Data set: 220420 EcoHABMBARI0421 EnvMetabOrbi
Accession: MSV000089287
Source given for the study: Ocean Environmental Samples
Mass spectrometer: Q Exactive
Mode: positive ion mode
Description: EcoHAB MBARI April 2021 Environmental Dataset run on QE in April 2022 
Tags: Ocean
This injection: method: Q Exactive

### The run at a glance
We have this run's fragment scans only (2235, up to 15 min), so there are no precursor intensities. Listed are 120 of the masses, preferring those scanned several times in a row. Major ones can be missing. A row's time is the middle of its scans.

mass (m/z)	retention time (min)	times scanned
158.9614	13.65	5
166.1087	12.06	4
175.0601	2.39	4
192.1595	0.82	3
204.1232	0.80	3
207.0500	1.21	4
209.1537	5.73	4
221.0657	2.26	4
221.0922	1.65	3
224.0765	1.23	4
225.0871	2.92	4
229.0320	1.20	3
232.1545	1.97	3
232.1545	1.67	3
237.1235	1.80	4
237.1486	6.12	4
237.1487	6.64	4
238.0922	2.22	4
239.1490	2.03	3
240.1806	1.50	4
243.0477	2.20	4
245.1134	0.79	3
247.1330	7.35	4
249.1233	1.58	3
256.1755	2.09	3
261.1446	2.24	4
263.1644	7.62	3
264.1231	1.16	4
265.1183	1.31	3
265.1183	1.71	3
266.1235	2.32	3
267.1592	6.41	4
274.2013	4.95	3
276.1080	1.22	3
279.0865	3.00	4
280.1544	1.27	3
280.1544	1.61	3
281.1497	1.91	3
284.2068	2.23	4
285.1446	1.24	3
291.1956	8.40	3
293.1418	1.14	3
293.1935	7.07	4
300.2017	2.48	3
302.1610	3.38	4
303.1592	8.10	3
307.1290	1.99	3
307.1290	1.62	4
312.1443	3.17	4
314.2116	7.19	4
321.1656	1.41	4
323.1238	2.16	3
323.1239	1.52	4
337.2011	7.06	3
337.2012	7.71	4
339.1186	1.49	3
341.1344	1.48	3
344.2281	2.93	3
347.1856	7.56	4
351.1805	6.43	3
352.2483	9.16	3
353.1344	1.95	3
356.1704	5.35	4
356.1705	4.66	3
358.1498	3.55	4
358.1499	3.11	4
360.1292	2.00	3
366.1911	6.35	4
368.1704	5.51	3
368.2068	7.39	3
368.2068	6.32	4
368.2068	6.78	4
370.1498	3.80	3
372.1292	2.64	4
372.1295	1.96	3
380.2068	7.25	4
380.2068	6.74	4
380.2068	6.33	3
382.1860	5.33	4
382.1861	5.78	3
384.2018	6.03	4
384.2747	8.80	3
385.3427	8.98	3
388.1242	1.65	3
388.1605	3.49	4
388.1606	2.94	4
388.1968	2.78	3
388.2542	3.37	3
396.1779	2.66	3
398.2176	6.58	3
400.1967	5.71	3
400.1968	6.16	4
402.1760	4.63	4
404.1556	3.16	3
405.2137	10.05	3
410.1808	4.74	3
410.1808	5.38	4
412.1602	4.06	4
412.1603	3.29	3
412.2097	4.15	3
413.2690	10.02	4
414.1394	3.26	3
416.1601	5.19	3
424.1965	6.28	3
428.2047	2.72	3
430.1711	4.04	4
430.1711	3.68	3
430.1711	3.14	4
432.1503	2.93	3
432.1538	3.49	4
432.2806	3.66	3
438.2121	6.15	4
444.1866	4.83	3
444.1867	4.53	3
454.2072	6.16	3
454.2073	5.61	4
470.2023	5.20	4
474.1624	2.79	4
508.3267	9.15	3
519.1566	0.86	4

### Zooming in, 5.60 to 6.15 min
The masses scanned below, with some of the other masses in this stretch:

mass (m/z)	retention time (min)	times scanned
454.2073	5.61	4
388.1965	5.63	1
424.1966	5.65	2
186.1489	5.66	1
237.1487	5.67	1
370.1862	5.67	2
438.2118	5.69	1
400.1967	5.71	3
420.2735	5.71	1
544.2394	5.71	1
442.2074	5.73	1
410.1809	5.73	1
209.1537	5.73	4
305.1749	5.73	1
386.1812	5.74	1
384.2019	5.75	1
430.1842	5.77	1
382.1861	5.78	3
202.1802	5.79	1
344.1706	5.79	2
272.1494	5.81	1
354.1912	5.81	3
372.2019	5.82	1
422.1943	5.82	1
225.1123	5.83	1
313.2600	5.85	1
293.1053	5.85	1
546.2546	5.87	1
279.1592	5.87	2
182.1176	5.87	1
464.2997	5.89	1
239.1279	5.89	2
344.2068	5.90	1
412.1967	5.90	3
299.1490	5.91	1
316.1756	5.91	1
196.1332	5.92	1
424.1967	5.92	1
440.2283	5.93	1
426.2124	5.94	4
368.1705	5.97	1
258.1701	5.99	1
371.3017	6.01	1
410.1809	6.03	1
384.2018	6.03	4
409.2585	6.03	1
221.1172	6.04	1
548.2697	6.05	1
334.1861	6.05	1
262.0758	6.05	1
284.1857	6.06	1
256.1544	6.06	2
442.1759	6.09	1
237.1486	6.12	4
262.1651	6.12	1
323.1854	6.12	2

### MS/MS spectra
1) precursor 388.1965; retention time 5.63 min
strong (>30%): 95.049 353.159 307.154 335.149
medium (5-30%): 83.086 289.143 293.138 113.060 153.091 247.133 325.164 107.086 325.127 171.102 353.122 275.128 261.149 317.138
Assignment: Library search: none. Candidate ion formulas, none certain: C18H30NO8+ 0.87. If right, neutral C18H26O8, [M+NH4]+. Under C18H30NO8+: fragments: 353.159 C18H25O7+, 95.049 C6H7O+. Neutral losses: H2O + NH3 to 353.159.

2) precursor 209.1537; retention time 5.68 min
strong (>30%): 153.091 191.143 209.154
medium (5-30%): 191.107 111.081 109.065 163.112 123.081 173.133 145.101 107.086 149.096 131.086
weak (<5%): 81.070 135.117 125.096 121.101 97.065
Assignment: Peaks explained: 191.143 C13H19O+, 153.091 C9H13O2+. Composition C13H21O2+; not identified further.
Ranked candidates for C13H20O2 [M+H]+:
  CC(=O)C=CC12OC1(C)CCCC2(C)C (7%)
  hydroxy-beta-ionone, CC(=O)C=CC1=C(C)CC(O)CC1(C)C (3%)
  not listed (90%)

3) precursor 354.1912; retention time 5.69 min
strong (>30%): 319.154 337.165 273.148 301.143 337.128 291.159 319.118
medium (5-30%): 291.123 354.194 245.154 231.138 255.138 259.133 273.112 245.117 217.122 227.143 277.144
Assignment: Fragments: 337.165 C18H25O6+, 319.154 C18H23O5+, 301.143 C18H21O4+, 273.148 C17H21O3+. Likely formula C18H24O6 ([M+NH4]+, ion C18H28NO6+).

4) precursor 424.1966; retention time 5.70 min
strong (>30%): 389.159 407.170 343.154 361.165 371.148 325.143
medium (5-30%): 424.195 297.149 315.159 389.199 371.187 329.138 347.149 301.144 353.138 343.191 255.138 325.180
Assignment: Fragments: 407.170 C21H27O8+, 389.159 C21H25O7+, 343.154 C20H23O5+. Likely formula C21H26O8 ([M+NH4]+, ion C21H30NO8+).

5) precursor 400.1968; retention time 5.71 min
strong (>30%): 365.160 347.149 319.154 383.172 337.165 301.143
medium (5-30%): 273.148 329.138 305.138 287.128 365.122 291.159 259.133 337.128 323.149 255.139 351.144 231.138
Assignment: Fragments: 365.160 C19H25O7+, 347.149 C19H23O6+. Likely formula C19H26O8 ([M+NH4]+, ion C19H30NO8+).

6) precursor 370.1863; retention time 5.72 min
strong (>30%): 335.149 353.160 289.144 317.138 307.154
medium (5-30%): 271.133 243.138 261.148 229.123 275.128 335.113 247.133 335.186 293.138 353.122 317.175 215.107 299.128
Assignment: Peaks explained: 353.160 C18H25O7+, 335.149 C18H23O6+. Likely formula C18H24O7 ([M+NH4]+, ion C18H28NO7+).

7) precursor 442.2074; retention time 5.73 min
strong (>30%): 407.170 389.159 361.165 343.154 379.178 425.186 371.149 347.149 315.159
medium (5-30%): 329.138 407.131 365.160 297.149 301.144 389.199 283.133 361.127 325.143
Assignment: Assigned ions: 407.170 C21H27O8+, 389.159 C21H25O7+. Likely formula C21H28O9 ([M+NH4]+, ion C21H32NO9+).

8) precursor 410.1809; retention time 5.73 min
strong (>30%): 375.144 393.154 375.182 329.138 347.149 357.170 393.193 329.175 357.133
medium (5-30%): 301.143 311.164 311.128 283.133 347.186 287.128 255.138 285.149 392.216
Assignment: Fragment formulas: 393.154 C20H25O8+, 375.144 C20H23O7+, 357.133 C20H21O6+, 347.149 C19H23O6+, 329.138 C19H21O5+, 301.143 C18H21O4+. Likely formula C20H24O8 ([M+NH4]+, ion C20H28NO8+).

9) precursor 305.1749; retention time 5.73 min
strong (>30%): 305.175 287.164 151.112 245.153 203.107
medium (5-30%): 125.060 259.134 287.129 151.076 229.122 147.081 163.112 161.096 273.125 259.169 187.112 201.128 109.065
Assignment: Assigned product ions: 287.164 C18H23O3+, 259.134 C16H19O3+, 245.153 C16H21O2+, 203.107 C13H15O2+, 151.112 C10H15O+, 125.060 C7H9O2+. Composition C18H25O4+; not identified further.

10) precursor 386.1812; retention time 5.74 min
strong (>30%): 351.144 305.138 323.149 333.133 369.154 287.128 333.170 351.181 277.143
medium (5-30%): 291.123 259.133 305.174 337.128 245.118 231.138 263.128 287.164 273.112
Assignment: Assigned product ions: 351.144 C18H23O7+, 305.138 C17H21O5+. Likely formula C18H24O8 ([M+NH4]+, ion C18H28NO8+).

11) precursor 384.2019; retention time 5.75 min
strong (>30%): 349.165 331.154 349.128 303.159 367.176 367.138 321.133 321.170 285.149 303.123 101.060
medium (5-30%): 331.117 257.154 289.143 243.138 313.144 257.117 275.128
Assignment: Fragments: 367.176 C19H27O7+, 349.165 C19H25O6+, 331.154 C19H23O5+, 321.170 C18H25O5+, 321.133 C17H21O6+, 303.159 C18H23O4+. Likely formula C19H26O7 ([M+NH4]+, ion C19H30NO7+).

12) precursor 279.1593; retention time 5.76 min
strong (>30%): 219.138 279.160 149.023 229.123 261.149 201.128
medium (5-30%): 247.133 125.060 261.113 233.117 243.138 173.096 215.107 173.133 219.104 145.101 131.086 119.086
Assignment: Assigned ions: 261.149 C16H21O3+, 229.123 C15H17O2+, 219.138 C14H19O2+, 149.023 C8H5O3+. Composition C16H23O4+; not identified further.

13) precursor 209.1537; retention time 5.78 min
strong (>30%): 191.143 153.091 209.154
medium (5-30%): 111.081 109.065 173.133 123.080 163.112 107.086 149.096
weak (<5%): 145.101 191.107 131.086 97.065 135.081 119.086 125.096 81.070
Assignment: Fragments: 191.143 C13H19O+, 153.091 C9H13O2+, 111.081 C7H11O+. Composition C13H21O2+; not identified further.
Ranked candidates for C13H20O2 [M+H]+:
  CC(=O)C=CC12OC1(C)CCCC2(C)C (7%)
  hydroxy-beta-ionone, CC(=O)C=CC1=C(C)CC(O)CC1(C)C (3%)
  not listed (90%)

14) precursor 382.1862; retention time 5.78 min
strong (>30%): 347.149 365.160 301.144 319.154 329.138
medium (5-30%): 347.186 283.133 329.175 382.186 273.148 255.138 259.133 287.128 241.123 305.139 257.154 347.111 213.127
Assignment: Fragment formulas: 365.160 C19H25O7+, 347.149 C19H23O6+, 319.154 C18H23O5+, 301.144 C18H21O4+. Likely formula C19H24O7 ([M+NH4]+, ion C19H28NO7+).

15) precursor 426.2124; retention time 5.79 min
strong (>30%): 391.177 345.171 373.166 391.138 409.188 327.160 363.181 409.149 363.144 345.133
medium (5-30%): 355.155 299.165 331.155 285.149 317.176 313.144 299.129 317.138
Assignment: Assigned ions: 391.177 C21H27O7+, 373.166 C21H25O6+, 345.171 C20H25O5+. Likely formula C21H28O8 ([M+NH4]+, ion C21H32NO8+).

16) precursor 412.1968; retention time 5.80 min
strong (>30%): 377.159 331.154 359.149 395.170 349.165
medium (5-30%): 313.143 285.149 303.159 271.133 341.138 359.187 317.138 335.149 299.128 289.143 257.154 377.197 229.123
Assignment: Peaks explained: 395.170 C20H27O8+, 377.159 C20H25O7+, 359.149 C20H23O6+, 331.154 C19H23O5+. Likely formula C20H26O8 ([M+NH4]+, ion C20H30NO8+).

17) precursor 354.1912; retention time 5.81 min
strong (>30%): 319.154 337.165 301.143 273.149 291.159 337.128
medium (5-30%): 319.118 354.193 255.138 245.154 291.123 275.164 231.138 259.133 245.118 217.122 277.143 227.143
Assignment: Assigned product ions: 337.165 C18H25O6+, 319.154 C18H23O5+, 301.143 C18H21O4+. Likely formula C18H24O6 ([M+NH4]+, ion C18H28NO6+).

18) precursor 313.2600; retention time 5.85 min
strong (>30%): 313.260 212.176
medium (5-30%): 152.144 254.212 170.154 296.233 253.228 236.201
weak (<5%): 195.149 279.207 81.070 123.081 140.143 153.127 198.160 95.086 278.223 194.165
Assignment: Peaks explained: 254.212 C15H28NO2+, 212.176 C11H22N3O+, 170.154 C10H20NO+, 152.144 C10H18N+. Likely formula C16H32N4O2 ([M+H]+, ion C16H33N4O2+).

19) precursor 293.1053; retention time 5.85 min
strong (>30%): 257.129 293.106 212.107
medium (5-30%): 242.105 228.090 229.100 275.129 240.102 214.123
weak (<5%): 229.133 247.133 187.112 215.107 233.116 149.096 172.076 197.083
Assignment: Fragment formulas: 257.129 C15H17N2O2+, 229.133 C14H17N2O+, 214.123 C14H16NO+, 212.107 C14H14NO+. Likely formula C15H17ClN2O2 ([M+H]+, ion C15H18ClN2O2+).

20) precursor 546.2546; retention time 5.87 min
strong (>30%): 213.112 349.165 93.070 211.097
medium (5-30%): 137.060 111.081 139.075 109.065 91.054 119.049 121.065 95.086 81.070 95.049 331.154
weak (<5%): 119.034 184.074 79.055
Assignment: Assigned product ions: 349.165 C19H25O6+, 213.112 C11H17O4+. Likely formula C25H36O12 ([M+NH4]+, ion C25H40NO12+).

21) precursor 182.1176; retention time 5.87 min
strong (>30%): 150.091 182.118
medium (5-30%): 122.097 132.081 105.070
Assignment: Peaks explained: 150.091 C9H12NO+, 132.081 C9H10N+, 122.097 C8H12N+. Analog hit: 5-acetyl-2,6-dimethyl-2,3-dihydro-1H-pyridin-4-one | CC(=O)C1=C(C)NC(C)CC1=O | [M+H]+ | delta +14.0157 | +CH2. So [M+H]+ of C10H15NO2. Probably one more CH2 (methylated form or homolog); the site is not known. The formula is firmer than the structure.

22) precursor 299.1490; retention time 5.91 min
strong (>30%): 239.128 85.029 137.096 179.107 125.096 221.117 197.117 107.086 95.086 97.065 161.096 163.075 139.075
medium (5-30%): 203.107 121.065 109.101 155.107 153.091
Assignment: Fragments: 239.128 C13H19O4+, 221.117 C13H17O3+, 179.107 C11H15O2+, 137.096 C9H13O+, 125.096 C8H13O+, 85.029 C4H5O2+. Likely formula C15H22O6 ([M+H]+, ion C15H23O6+).

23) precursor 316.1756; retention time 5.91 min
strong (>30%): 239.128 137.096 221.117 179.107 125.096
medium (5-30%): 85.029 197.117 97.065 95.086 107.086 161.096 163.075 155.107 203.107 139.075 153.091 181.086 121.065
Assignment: Elutes with scan 22, and together they fit one molecule, C15H22O6, as [M+H]+ there and [M+NH4]+ here. The ion is then C15H26NO6+.

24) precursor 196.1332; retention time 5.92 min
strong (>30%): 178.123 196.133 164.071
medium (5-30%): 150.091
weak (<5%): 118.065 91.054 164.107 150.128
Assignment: Peaks explained: 178.123 C11H16NO+, 150.091 C9H12NO+, 118.065 C8H8N+. Composition C11H18NO2+; not identified further.

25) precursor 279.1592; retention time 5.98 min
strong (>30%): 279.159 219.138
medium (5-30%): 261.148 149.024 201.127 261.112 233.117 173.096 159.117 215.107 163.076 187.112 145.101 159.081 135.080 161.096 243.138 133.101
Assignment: Assigned ions: 261.148 C16H21O3+, 219.138 C14H19O2+. Composition C16H23O4+; not identified further.

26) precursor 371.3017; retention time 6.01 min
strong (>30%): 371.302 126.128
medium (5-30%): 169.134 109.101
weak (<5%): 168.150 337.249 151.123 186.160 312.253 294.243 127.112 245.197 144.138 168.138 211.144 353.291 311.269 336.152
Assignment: Assigned product ions: 169.134 C9H17N2O+, 126.128 C8H16N+. Ion formula probably C19H39N4O3+.

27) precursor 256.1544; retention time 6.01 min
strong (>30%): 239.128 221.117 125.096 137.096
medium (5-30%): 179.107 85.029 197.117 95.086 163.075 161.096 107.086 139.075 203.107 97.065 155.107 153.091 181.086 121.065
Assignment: Peaks explained: 239.128 C13H19O4+, 221.117 C13H17O3+, 137.096 C9H13O+, 125.096 C8H13O+. Composition C13H22NO4+; not identified further.

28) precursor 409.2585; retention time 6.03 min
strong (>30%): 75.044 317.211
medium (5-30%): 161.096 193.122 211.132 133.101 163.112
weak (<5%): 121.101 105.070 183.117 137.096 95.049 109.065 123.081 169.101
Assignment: Assigned product ions: 317.211 C20H29O3+, 193.122 C12H17O2+, 163.112 C11H15O+, 161.096 C11H13O+, 133.101 C10H13+, 75.044 C3H7O2+. Ion formula probably C23H37O6+.

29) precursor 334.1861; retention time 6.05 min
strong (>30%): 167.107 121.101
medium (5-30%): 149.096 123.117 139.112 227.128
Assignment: Composition C15H28NO7+; not identified further.

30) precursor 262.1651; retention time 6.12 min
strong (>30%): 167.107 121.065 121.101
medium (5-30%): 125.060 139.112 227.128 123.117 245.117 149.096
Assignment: Composition C12H24NO5+; not identified further.

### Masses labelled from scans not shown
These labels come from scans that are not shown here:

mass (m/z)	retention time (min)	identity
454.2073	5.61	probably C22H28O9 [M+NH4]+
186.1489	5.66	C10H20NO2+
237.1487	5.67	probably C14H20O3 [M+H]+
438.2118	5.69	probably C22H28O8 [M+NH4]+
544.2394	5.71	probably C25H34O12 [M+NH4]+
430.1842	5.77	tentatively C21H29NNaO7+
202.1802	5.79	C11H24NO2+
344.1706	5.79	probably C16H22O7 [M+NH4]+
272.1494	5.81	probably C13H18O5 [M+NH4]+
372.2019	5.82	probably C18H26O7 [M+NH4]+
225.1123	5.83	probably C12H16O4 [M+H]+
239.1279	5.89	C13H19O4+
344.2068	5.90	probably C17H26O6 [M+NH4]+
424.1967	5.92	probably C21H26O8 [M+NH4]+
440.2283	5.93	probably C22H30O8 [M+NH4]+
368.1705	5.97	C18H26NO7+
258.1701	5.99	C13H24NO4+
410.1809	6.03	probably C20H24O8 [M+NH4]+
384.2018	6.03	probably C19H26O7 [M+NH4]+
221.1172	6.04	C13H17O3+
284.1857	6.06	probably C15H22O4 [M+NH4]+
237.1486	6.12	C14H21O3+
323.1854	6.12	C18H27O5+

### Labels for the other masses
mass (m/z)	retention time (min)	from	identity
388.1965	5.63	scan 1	no label
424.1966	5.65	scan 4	probably C21H26O8 [M+NH4]+
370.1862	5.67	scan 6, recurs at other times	probably C18H24O7 [M+NH4]+ (perhaps background, or a peak's tail)
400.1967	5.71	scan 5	probably C19H26O8 [M+NH4]+
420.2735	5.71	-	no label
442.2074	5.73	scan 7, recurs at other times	probably C21H28O9 [M+NH4]+ (perhaps background, or a peak's tail)
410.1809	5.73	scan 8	probably C20H24O8 [M+NH4]+
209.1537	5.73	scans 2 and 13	C13H21O2+
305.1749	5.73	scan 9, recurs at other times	C18H25O4+ (perhaps background, or a peak's tail)
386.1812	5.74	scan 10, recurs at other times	probably C18H24O8 [M+NH4]+ (perhaps background, or a peak's tail)
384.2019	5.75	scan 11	probably C19H26O7 [M+NH4]+
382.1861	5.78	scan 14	probably C19H24O7 [M+NH4]+
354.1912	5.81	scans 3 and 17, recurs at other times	probably C18H24O6 [M+NH4]+ (perhaps background, or a peak's tail)
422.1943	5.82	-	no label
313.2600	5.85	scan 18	probably C16H32N4O2 [M+H]+
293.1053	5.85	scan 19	probably C15H17ClN2O2 [M+H]+
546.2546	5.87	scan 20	probably C25H36O12 [M+NH4]+
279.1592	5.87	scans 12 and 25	C16H23O4+
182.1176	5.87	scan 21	probably C10H15NO2 [M+H]+
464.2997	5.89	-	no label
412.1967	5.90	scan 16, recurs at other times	probably C20H26O8 [M+NH4]+ (perhaps background, or a peak's tail)
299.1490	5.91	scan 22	probably C15H22O6 [M+H]+
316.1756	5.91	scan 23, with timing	probably [M+NH4]+ of the molecule that gives 299.1490 (C15H22O6)
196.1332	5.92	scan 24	C11H18NO2+
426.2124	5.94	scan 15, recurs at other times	probably C21H28O8 [M+NH4]+ (perhaps background, or a peak's tail)
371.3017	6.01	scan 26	tentatively C19H39N4O3+
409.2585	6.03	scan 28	tentatively C23H37O6+
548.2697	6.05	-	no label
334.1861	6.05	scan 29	C15H28NO7+
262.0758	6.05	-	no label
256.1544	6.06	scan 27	C13H22NO4+
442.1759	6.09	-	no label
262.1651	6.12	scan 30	C12H24NO5+

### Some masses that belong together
- At 5.91 min, 2 masses probably come from one molecule, C15H22O6: 299.1490 [M+H]+ and 316.1756 [M+NH4]+.